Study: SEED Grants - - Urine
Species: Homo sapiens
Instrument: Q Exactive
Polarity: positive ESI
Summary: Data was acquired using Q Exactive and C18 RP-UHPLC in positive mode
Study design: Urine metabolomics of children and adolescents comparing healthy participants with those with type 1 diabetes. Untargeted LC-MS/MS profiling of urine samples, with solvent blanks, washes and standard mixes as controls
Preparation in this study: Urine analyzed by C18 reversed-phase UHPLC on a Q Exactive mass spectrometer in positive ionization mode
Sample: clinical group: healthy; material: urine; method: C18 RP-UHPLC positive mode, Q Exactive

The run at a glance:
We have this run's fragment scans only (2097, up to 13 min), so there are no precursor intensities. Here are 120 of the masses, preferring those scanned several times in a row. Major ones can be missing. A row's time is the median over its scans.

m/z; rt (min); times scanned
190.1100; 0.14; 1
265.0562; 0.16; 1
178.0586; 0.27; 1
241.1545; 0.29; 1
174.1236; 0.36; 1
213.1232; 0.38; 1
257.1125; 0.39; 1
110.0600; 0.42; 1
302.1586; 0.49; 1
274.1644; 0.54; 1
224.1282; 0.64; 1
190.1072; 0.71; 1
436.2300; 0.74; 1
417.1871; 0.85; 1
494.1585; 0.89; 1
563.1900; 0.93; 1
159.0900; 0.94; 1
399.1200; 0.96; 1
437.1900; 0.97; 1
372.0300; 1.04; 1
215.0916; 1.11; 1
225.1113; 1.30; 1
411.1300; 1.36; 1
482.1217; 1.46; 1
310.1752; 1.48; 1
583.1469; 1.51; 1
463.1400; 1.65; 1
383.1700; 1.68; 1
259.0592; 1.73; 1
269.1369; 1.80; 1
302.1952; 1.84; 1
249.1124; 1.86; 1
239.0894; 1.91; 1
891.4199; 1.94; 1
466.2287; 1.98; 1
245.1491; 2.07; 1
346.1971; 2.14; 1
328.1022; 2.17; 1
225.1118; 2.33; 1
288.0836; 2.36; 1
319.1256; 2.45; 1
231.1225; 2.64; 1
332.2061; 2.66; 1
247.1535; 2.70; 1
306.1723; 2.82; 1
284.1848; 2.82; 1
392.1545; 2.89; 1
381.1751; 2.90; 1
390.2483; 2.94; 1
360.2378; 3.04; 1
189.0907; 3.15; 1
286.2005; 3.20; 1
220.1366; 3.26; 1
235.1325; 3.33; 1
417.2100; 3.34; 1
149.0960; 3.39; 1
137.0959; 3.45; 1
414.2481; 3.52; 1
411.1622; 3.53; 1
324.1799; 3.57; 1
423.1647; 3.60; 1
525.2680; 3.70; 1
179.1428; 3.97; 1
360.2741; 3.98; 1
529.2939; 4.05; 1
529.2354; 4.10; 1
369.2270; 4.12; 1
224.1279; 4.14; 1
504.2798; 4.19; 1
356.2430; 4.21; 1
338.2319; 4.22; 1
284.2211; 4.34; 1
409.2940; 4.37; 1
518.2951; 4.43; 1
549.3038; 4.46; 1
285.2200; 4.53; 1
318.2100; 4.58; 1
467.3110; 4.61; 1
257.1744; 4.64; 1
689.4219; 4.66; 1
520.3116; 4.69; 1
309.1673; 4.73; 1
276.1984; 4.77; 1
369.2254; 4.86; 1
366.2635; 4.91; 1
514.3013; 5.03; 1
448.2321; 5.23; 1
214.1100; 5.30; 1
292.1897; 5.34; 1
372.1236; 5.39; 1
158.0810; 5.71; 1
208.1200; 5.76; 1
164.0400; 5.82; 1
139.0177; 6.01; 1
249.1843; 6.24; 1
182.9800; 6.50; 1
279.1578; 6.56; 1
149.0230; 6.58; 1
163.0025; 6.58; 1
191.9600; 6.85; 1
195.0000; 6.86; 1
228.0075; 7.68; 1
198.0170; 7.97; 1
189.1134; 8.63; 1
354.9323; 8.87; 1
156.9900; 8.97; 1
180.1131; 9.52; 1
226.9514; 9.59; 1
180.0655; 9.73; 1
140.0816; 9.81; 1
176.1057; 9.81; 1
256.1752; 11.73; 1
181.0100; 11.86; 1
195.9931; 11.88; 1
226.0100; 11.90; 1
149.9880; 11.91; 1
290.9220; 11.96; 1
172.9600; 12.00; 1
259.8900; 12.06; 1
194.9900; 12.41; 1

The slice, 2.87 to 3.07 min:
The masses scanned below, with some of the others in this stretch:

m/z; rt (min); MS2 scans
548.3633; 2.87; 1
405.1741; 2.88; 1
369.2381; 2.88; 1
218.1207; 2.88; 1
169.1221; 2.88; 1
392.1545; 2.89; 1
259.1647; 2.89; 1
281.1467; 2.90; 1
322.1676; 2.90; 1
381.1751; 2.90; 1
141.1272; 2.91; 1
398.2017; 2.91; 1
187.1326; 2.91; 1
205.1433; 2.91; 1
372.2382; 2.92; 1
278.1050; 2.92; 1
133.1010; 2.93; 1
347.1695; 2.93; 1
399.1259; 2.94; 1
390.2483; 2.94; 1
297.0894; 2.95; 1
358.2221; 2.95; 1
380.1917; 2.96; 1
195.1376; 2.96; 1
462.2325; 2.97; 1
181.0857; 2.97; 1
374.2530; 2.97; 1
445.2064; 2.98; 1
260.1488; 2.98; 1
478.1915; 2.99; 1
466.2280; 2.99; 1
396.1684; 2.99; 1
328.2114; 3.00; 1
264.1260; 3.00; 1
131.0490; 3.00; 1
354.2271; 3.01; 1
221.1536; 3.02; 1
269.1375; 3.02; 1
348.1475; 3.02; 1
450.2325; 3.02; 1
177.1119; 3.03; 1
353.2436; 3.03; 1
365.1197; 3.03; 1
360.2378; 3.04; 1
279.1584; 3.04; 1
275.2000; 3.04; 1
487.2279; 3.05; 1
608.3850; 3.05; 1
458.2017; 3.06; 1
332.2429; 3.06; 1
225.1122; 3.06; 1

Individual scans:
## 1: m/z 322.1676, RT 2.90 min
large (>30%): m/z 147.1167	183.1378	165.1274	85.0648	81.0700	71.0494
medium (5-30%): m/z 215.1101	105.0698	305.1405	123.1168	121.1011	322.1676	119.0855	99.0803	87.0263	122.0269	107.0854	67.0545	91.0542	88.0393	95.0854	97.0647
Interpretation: Ion C14H28NO5S+, likely [M+H]+ of C14H27NO5S; structure open. Likely class: Carboxylic acids and derivatives.
Peak assignments:
- 67.0545 C5H7+
- 71.0494 C4H7O+
- 81.0700 C6H9+
- 85.0648 C5H9O+
- 87.0263 C4H7S+
- 88.0393 C3H6NO2+
- 91.0542 C7H7+
- 95.0854 C7H11+
- 97.0647 C6H9O+
- 99.0803 C6H11O+
- 105.0698 C8H9+
- 107.0854 C8H11+
- 119.0855 C9H11+
- 121.1011 C9H13+
- 122.0269 C3H8NO2S+
- 123.1168 C9H15+
- 147.1167 C11H15+
- 165.1274 C11H17O+
- 183.1378 C11H19O2+
- 215.1101 C11H19O2S+
- 305.1405 C14H25O5S+
- 322.1676 C14H28NO5S+ (precursor)

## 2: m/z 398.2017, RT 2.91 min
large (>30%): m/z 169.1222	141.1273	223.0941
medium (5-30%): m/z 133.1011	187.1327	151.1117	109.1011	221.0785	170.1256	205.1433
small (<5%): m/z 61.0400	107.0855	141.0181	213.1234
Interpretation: Ion C16H32NO10+, likely [M+NH4]+ of C16H28O10; structure open.
Peak assignments:
- 107.0855 C8H11+
- 109.1011 C8H13+
- 133.1011 C10H13+
- 141.0181 C6H5O4+
- 141.1273 C9H17O+
- 151.1117 C10H15O+
- 169.1222 C10H17O2+
- 187.1327 C10H19O3+
- 205.1433 C10H21O4+

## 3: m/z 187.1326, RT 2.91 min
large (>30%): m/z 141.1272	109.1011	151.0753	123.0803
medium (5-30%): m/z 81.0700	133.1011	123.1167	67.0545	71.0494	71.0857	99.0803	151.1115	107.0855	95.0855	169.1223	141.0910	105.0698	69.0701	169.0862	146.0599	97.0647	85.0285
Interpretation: Ion C10H19O3+, likely [M+H]+ of C10H18O3; structure open.
Peak assignments:
- 67.0545 C5H7+
- 69.0701 C5H9+
- 71.0494 C4H7O+
- 71.0857 C5H11+
- 81.0700 C6H9+
- 85.0285 C4H5O2+
- 95.0855 C7H11+
- 97.0647 C6H9O+
- 99.0803 C6H11O+
- 105.0698 C8H9+
- 107.0855 C8H11+
- 109.1011 C8H13+
- 123.0803 C8H11O+
- 123.1167 C9H15+
- 133.1011 C10H13+
- 141.0910 C8H13O2+
- 141.1272 C9H17O+
- 151.1115 C10H15O+
- 169.1223 C10H17O2+
Structure candidates for C10H18O3 [M+H]+, most likely first:
- 5-Oxodecanoic acid, CCCCCC(=O)CCCC(=O)O, p=11%
- something else, p=89%

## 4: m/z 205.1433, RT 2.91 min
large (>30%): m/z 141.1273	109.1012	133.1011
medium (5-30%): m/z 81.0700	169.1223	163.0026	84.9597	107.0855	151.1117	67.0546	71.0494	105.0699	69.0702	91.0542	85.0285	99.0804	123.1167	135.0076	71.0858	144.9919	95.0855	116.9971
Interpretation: Ion C10H21O4+, likely [M+H]+ of C10H20O4; structure open.
Peak assignments:
- 67.0546 C5H7+
- 69.0702 C5H9+
- 71.0494 C4H7O+
- 71.0858 C5H11+
- 81.0700 C6H9+
- 85.0285 C4H5O2+
- 91.0542 C7H7+
- 95.0855 C7H11+
- 99.0804 C6H11O+
- 105.0699 C8H9+
- 107.0855 C8H11+
- 109.1012 C8H13+
- 123.1167 C9H15+
- 133.1011 C10H13+
- 141.1273 C9H17O+
- 151.1117 C10H15O+
- 169.1223 C10H17O2+

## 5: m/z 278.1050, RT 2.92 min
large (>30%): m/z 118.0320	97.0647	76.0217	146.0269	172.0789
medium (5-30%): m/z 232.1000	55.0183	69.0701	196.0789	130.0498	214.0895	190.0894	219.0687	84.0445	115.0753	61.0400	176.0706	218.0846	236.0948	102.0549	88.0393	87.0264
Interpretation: Ion C11H20NO5S+, likely [M+H]+ of C11H19NO5S; structure open. Likely class: Carboxylic acids and derivatives.
Peak assignments:
- 55.0183 C3H3O+
- 69.0701 C5H9+
- 76.0217 C2H6NS+
- 84.0445 C4H6NO+
- 87.0264 C4H7S+
- 88.0393 C3H6NO2+
- 97.0647 C6H9O+
- 102.0549 C4H8NO2+
- 115.0753 C6H11O2+
- 118.0320 C4H8NOS+
- 130.0498 C5H8NO3+
- 146.0269 C5H8NO2S+
- 172.0789 C8H14NOS+
- 176.0706 C10H10NO2+
- 190.0894 C8H16NO2S+
- 196.0789 C10H14NOS+
- 214.0895 C10H16NO2S+
- 218.0846 C9H16NO3S+
- 219.0687 C9H15O4S+
- 232.1000 C10H18NO3S+
- 236.0948 C9H18NO4S+
Structure candidates for C11H19NO5S [M+H]+, most likely first:
- 6-(2-acetamido-2-carboxyethyl)sulfanylhexanoic acid, CC(=O)NC(CSCCCCCC(=O)O)C(=O)O, p=12%
- CCCC(CC(=O)O)SCC(NC(C)=O)C(=O)O (in silico), p=12%
- something else, p=76%

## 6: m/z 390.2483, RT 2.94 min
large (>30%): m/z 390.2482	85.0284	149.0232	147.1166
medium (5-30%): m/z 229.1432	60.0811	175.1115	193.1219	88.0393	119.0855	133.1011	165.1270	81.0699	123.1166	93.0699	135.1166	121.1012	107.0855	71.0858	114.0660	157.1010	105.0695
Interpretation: Ion C19H36NO7+, likely [M+H]+ of C19H35NO7; structure open.
Peak assignments:
- 60.0811 C3H10N+
- 71.0858 C5H11+
- 81.0699 C6H9+
- 85.0284 C4H5O2+
- 88.0393 C3H6NO2+
- 93.0699 C7H9+
- 105.0695 C8H9+
- 107.0855 C8H11+
- 119.0855 C9H11+
- 121.1012 C9H13+
- 123.1166 C9H15+
- 133.1011 C10H13+
- 135.1166 C10H15+
- 147.1166 C11H15+
- 149.0232 C8H5O3+
- 157.1010 C12H13+
- 165.1270 C11H17O+
- 175.1115 C12H15O+
- 193.1219 C12H17O2+
- 229.1432 C12H21O4+
- 390.2482 C19H36NO7+ (precursor)

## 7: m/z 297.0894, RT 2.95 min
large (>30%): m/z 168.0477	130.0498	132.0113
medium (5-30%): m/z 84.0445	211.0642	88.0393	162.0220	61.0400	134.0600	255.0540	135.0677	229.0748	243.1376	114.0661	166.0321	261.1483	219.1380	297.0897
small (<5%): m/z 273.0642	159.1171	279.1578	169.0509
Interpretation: Tentative formulas, best first: C13H17N2O4S+, score 0.14. Neutral losses: C5H7NO3 to 168.0477. Small ions: 130.0498 C5H8NO3+, 88.0393 C3H6NO2+, 84.0445 C4H6NO+. Commonly read as 84.0445 (glutamate or glutamine fragment), though other structures fit.

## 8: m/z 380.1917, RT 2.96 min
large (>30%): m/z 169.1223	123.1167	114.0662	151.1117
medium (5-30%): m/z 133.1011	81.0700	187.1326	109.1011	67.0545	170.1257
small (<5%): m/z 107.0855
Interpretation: Ion C16H30NO9+, likely [M+NH4]+ of C16H26O9; structure open. This scan alone may not settle the call.
Peak assignments:
- 67.0545 C5H7+
- 81.0700 C6H9+
- 109.1011 C8H13+
- 123.1167 C9H15+
- 133.1011 C10H13+
- 151.1117 C10H15O+
- 169.1223 C10H17O2+
- 187.1326 C10H19O3+

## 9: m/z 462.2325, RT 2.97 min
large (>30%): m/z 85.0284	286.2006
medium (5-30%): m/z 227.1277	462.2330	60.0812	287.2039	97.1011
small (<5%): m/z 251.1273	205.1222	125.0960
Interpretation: Ion C21H36NO10+, likely [M+H]+ of C21H35NO10; structure open. Likely class: Fatty Acyls.
Peak assignments:
- 60.0812 C3H10N+
- 85.0284 C4H5O2+
- 97.1011 C7H13+
- 227.1277 C12H19O4+
- 251.1273 C14H19O4+
- 286.2006 C15H28NO4+
- 462.2330 C21H36NO10+ (precursor)

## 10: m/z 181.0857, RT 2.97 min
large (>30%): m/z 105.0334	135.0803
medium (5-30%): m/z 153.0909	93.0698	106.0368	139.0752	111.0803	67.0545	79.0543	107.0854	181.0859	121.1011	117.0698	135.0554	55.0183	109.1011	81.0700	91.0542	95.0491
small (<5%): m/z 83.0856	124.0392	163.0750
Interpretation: Composition C10H13O3+; not identified further.
Peak assignments:
- 55.0183 C3H3O+
- 67.0545 C5H7+
- 79.0543 C6H7+
- 81.0700 C6H9+
- 83.0856 C6H11+
- 91.0542 C7H7+
- 93.0698 C7H9+
- 95.0491 C6H7O+
- 105.0334 C7H5O+
- 107.0854 C8H11+
- 109.1011 C8H13+
- 111.0803 C7H11O+
- 117.0698 C9H9+
- 135.0803 C9H11O+
- 139.0752 C8H11O2+
- 153.0909 C9H13O2+
- 181.0859 C10H13O3+ (precursor)

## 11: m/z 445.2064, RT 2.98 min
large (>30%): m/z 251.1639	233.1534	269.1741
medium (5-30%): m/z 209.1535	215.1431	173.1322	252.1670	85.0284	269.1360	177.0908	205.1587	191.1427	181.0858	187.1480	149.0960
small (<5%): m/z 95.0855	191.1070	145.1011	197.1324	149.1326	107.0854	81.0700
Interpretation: Ion C21H33O10+, likely [M+H]+ of C21H32O10; structure open.
Peak assignments:
- 85.0284 C4H5O2+
- 95.0855 C7H11+
- 149.0960 C10H13O+
- 173.1322 C13H17+
- 177.0908 C11H13O2+
- 181.0858 C10H13O3+
- 187.1480 C14H19+
- 191.1427 C13H19O+
- 205.1587 C14H21O+
- 209.1535 C13H21O2+
- 215.1431 C15H19O+
- 233.1534 C15H21O2+
- 251.1639 C15H23O3+
- 269.1741 C15H25O4+

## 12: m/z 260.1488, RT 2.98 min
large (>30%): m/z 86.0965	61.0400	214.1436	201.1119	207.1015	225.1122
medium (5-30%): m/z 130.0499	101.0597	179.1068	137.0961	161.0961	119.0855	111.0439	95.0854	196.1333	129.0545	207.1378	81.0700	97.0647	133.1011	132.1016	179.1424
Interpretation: Ion C12H22NO5+, likely [M+H]+ of C12H21NO5; structure open. Likely class: Carboxylic acids and derivatives.
Peak assignments:
- 81.0700 C6H9+
- 86.0965 C5H12N+
- 95.0854 C7H11+
- 97.0647 C6H9O+
- 101.0597 C5H9O2+
- 111.0439 C6H7O2+
- 119.0855 C9H11+
- 129.0545 C6H9O3+
- 130.0499 C5H8NO3+
- 132.1016 C6H14NO2+
- 133.1011 C10H13+
- 137.0961 C9H13O+
- 161.0961 C11H13O+
- 179.1068 C11H15O2+
- 196.1333 C11H18NO2+
- 201.1119 C10H17O4+
- 207.1015 C12H15O3+
- 214.1436 C11H20NO3+
- 225.1122 C12H17O4+
Structure candidates for C12H21NO5 [M+H]+, most likely first:
- 6-[(1-carboxy-3-methylbutyl)amino]-6-oxohexanoic acid, CC(C)CC(NC(=O)CCCCC(=O)O)C(=O)O (in silico), p=5%
- CCC(C)C(NC(=O)CCCCC(=O)O)C(=O)O (in silico), p=5%
- something else, p=90%

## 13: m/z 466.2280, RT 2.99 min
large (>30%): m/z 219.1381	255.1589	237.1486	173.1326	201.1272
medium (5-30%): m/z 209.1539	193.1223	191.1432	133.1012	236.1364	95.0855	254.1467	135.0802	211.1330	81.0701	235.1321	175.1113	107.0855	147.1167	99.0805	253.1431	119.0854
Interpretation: Ion C20H36NO11+, likely [M+NH4]+ of C20H32O11; structure open.
Peak assignments:
- 81.0701 C6H9+
- 95.0855 C7H11+
- 99.0805 C6H11O+
- 107.0855 C8H11+
- 119.0854 C9H11+
- 133.1012 C10H13+
- 135.0802 C9H11O+
- 147.1167 C11H15+
- 173.1326 C13H17+
- 175.1113 C12H15O+
- 191.1432 C13H19O+
- 193.1223 C12H17O2+
- 201.1272 C14H17O+
- 209.1539 C13H21O2+
- 211.1330 C12H19O3+
- 219.1381 C14H19O2+
- 235.1321 C14H19O3+
- 237.1486 C14H21O3+
- 253.1431 C14H21O4+
- 255.1589 C14H23O4+

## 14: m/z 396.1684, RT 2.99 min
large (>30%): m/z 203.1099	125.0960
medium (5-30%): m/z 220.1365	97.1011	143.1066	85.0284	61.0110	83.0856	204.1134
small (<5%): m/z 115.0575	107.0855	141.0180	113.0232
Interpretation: Ion formula probably C16H30NO8S+.
Peak assignments:
- 61.0110 C2H5S+
- 83.0856 C6H11+
- 85.0284 C4H5O2+
- 97.1011 C7H13+
- 115.0575 C6H11S+
- 125.0960 C8H13O+
- 143.1066 C8H15O2+
- 203.1099 C10H19O2S+
- 220.1365 C10H22NO2S+

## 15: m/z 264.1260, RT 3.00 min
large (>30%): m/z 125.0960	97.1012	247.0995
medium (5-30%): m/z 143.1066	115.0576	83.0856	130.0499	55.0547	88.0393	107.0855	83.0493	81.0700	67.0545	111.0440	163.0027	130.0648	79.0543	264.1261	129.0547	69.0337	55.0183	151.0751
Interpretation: Ion C11H22NO4S+, likely [M+H]+ of C11H21NO4S; structure open. Likely class: Carboxylic acids and derivatives.
Peak assignments:
- 55.0183 C3H3O+
- 55.0547 C4H7+
- 67.0545 C5H7+
- 69.0337 C4H5O+
- 79.0543 C6H7+
- 81.0700 C6H9+
- 83.0493 C5H7O+
- 83.0856 C6H11+
- 88.0393 C3H6NO2+
- 97.1012 C7H13+
- 107.0855 C8H11+
- 111.0440 C6H7O2+
- 115.0576 C6H11S+
- 125.0960 C8H13O+
- 129.0547 C6H9O3+
- 130.0499 C5H8NO3+
- 130.0648 C9H8N+
- 143.1066 C8H15O2+
- 151.0751 C9H11O2+
- 247.0995 C11H19O4S+
- 264.1261 C11H22NO4S+ (precursor)
Structure candidates for C11H21NO4S [M+H]+, most likely first:
- CCCCCC(CC(=O)O)SCC(N)C(=O)O (in silico), p=15%
- something else, p=85%

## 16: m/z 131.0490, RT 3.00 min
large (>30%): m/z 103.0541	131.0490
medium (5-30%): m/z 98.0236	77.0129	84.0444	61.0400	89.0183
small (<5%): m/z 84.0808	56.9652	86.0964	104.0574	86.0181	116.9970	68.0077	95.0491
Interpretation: Composition C9H7O+; not identified further.
Peak assignments:
- 103.0541 C8H7+
- 131.0490 C9H7O+ (precursor)
Structure candidates, most likely first:
- Indenone, O=C1C=Cc2ccccc21 as [M+H]+, p=5%
- Cinnamic acid, O=C(O)C=Cc1ccccc1 as [M+H-H2O]+, p=5%
- something else, p=90%

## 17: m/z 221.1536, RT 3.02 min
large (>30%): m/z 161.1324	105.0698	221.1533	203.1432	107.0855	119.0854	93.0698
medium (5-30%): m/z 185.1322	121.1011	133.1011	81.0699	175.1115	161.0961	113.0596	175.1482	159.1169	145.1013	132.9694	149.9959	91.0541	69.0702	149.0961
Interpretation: Composition C14H21O2+; not identified further.
Peak assignments:
- 69.0702 C5H9+
- 81.0699 C6H9+
- 91.0541 C7H7+
- 93.0698 C7H9+
- 105.0698 C8H9+
- 107.0855 C8H11+
- 113.0596 C6H9O2+
- 119.0854 C9H11+
- 121.1011 C9H13+
- 133.1011 C10H13+
- 145.1013 C11H13+
- 149.0961 C10H13O+
- 159.1169 C12H15+
- 161.0961 C11H13O+
- 161.1324 C12H17+
- 175.1115 C12H15O+
- 175.1482 C13H19+
- 185.1322 C14H17+
- 203.1432 C14H19O+
- 221.1533 C14H21O2+ (precursor)

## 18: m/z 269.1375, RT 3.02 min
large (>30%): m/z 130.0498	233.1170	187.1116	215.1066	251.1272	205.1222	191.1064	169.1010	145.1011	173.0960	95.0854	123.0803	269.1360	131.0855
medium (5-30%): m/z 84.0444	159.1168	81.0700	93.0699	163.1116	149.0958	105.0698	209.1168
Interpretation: Ion formula probably C14H21O5+. This scan alone may not settle the call.
Peak assignments:
- 81.0700 C6H9+
- 93.0699 C7H9+
- 95.0854 C7H11+
- 105.0698 C8H9+
- 123.0803 C8H11O+
- 131.0855 C10H11+
- 145.1011 C11H13+
- 149.0958 C10H13O+
- 159.1168 C12H15+
- 163.1116 C11H15O+
- 169.1010 C13H13+
- 173.0960 C12H13O+
- 187.1116 C13H15O+
- 191.1064 C12H15O2+
- 205.1222 C13H17O2+
- 209.1168 C12H17O3+
- 215.1066 C14H15O2+
- 233.1170 C14H17O3+
- 251.1272 C14H19O4+
- 269.1360 C14H21O5+ (precursor)

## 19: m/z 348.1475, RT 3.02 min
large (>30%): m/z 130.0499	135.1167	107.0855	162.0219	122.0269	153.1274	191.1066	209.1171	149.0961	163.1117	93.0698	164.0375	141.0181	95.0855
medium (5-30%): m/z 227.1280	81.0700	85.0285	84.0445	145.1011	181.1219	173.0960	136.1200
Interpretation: Ion formula probably C15H26NO6S+. Another ion of the same compound would help confirm this.
Peak assignments:
- 81.0700 C6H9+
- 84.0445 C4H6NO+
- 85.0285 C4H5O2+
- 93.0698 C7H9+
- 95.0855 C7H11+
- 107.0855 C8H11+
- 122.0269 C3H8NO2S+
- 130.0499 C5H8NO3+
- 135.1167 C10H15+
- 141.0181 C6H5O4+
- 145.1011 C11H13+
- 149.0961 C10H13O+
- 153.1274 C10H17O+
- 162.0219 C5H8NO3S+
- 163.1117 C11H15O+
- 164.0375 C5H10NO3S+
- 173.0960 C12H13O+
- 181.1219 C11H17O2+
- 191.1066 C12H15O2+
- 209.1171 C12H17O3+
- 227.1280 C12H19O4+

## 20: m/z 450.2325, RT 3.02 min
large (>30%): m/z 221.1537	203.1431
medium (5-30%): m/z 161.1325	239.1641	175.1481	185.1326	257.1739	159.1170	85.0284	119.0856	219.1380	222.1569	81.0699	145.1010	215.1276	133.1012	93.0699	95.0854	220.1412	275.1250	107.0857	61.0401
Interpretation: Ion C20H36NO10+, likely [M+NH4]+ of C20H32O10; structure open.
Peak assignments:
- 81.0699 C6H9+
- 85.0284 C4H5O2+
- 93.0699 C7H9+
- 95.0854 C7H11+
- 107.0857 C8H11+
- 119.0856 C9H11+
- 133.1012 C10H13+
- 145.1010 C11H13+
- 159.1170 C12H15+
- 161.1325 C12H17+
- 175.1481 C13H19+
- 185.1326 C14H17+
- 203.1431 C14H19O+
- 215.1276 C11H19O4+
- 219.1380 C14H19O2+
- 221.1537 C14H21O2+
- 239.1641 C14H23O3+
- 257.1739 C14H25O4+

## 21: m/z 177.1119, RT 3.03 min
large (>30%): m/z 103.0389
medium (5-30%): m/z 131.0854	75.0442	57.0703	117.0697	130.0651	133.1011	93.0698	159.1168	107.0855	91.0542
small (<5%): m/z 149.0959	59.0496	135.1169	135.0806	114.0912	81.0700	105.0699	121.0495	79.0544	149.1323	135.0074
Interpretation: Ion C8H17O4+, likely [M+H]+ of C8H16O4; structure open.
Peak assignments:
- 57.0703 C4H9+
- 59.0496 C3H7O+
- 75.0442 C3H7O2+
- 91.0542 C7H7+
- 93.0698 C7H9+
- 103.0389 C4H7O3+
Structure candidates for C8H16O4 [M+H]+, most likely first:
- (2-butoxyethoxy)acetic acid, CCCCOCCOCC(=O)O, p=18%
- 2-butoxyethyl 2-hydroxyacetate, CCCCOCCOC(=O)CO, p=3%
- something else, p=79%

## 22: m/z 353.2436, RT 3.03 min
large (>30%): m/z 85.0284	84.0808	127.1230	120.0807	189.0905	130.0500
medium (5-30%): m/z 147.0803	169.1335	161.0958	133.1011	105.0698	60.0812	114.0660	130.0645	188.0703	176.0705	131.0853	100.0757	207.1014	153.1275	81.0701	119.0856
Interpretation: Best formula C19H32N2O4 as [M+H]+; not identified further.
Peak assignments:
- 60.0812 C3H10N+
- 81.0701 C6H9+
- 84.0808 C5H10N+
- 85.0284 C4H5O2+
- 100.0757 C5H10NO+
- 105.0698 C8H9+
- 119.0856 C9H11+
- 120.0807 C8H10N+
- 127.1230 C7H15N2+
- 130.0500 C5H8NO3+
- 130.0645 C9H8N+
- 131.0853 C10H11+
- 133.1011 C10H13+
- 147.0803 C10H11O+
- 153.1275 C10H17O+
- 161.0958 C11H13O+
- 169.1335 C9H17N2O+
- 176.0705 C10H10NO2+
- 188.0703 C11H10NO2+
- 189.0905 C12H13O2+
- 207.1014 C12H15O3+

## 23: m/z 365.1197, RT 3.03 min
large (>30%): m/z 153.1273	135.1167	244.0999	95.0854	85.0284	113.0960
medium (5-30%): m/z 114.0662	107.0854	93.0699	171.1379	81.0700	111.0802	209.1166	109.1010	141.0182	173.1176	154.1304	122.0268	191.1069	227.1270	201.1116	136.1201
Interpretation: Ion C14H25N2O5S2+, likely [M+H]+ of C14H24N2O5S2; structure open. This scan alone may not settle the call.
Peak assignments:
- 81.0700 C6H9+
- 85.0284 C4H5O2+
- 93.0699 C7H9+
- 95.0854 C7H11+
- 107.0854 C8H11+
- 109.1010 C8H13+
- 111.0802 C7H11O+
- 113.0960 C7H13O+
- 122.0268 C3H8NO2S+
- 135.1167 C10H15+
- 141.0182 C6H5O4+
- 153.1273 C10H17O+
- 171.1379 C10H19O2+
- 173.1176 C9H17O3+
- 191.1069 C12H15O2+
- 201.1116 C10H17O4+
- 209.1166 C12H17O3+
- 227.1270 C12H19O4+
- 244.0999 C11H18NO3S+

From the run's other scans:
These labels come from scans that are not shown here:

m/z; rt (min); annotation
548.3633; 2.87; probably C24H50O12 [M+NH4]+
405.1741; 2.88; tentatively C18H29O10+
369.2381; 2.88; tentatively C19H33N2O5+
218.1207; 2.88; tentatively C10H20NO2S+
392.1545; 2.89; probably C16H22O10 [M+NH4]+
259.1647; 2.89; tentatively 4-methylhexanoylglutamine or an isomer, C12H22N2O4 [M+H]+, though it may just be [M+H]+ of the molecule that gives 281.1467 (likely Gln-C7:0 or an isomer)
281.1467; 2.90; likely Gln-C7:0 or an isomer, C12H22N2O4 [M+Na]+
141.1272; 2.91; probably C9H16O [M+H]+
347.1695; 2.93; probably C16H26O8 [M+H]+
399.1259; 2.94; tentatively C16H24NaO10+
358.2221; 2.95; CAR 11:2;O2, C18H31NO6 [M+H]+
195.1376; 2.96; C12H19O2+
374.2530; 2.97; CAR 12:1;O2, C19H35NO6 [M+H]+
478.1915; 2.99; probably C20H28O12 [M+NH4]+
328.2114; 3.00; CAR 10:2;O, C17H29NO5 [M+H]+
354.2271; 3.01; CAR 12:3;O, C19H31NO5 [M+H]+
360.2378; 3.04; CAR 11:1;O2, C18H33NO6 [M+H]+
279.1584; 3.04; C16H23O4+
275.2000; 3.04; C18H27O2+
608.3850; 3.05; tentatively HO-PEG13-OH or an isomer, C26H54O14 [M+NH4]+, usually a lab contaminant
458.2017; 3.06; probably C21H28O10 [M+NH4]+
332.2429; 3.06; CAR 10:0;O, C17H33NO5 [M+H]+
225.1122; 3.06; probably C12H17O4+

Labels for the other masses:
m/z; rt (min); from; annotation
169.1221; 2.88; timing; probably [M+H-2H2O]+ of the molecule that gives 205.1433 (C10H20O4)
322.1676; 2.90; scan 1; probably C14H27NO5S [M+H]+
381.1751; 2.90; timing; probably [M+H]+ of the molecule that gives 398.2017 (C16H28O10)
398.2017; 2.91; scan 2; probably C16H28O10 [M+NH4]+
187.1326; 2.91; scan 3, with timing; probably [M+H-H2O]+ of the molecule that gives 205.1433 (C10H20O4)
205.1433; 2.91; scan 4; probably C10H20O4 [M+H]+
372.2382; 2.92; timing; probably [M+H-H2O]+ of the molecule that gives 390.2483 (C19H35NO7)
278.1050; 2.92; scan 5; probably C11H19NO5S [M+H]+
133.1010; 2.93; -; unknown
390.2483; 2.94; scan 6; probably C19H35NO7 [M+H]+
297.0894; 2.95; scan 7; unknown
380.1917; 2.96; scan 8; probably C16H26O9 [M+NH4]+
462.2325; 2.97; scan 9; probably C21H35NO10 [M+H]+
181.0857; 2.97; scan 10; C10H13O3+
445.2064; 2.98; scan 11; probably C21H32O10 [M+H]+
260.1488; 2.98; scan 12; probably C12H21NO5 [M+H]+
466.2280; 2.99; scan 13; probably C20H32O11 [M+NH4]+
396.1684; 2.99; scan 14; tentatively C16H30NO8S+
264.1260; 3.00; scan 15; probably C11H21NO4S [M+H]+
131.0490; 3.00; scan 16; C9H7O+
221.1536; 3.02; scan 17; C14H21O2+
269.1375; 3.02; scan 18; tentatively C14H21O5+
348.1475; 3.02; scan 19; tentatively C15H26NO6S+
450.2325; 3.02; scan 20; probably C20H32O10 [M+NH4]+
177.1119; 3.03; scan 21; probably C8H16O4 [M+H]+
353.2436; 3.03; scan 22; probably C19H32N2O4 [M+H]+
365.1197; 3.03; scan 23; probably C14H24N2O5S2 [M+H]+
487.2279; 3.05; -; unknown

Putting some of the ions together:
- At 2.91 min, 2 masses probably come from one molecule, C16H28O10: 398.2017 [M+NH4]+ and 381.1751 [M+H]+.
- At 2.91 min, 3 masses probably come from one molecule, C10H20O4: 205.1433 [M+H]+, 187.1326 [M+H-H2O]+ and 169.1221 [M+H-2H2O]+.
- At 2.94 min, 2 masses probably come from one molecule, C19H35NO7: 390.2483 [M+H]+ and 372.2382 [M+H-H2O]+.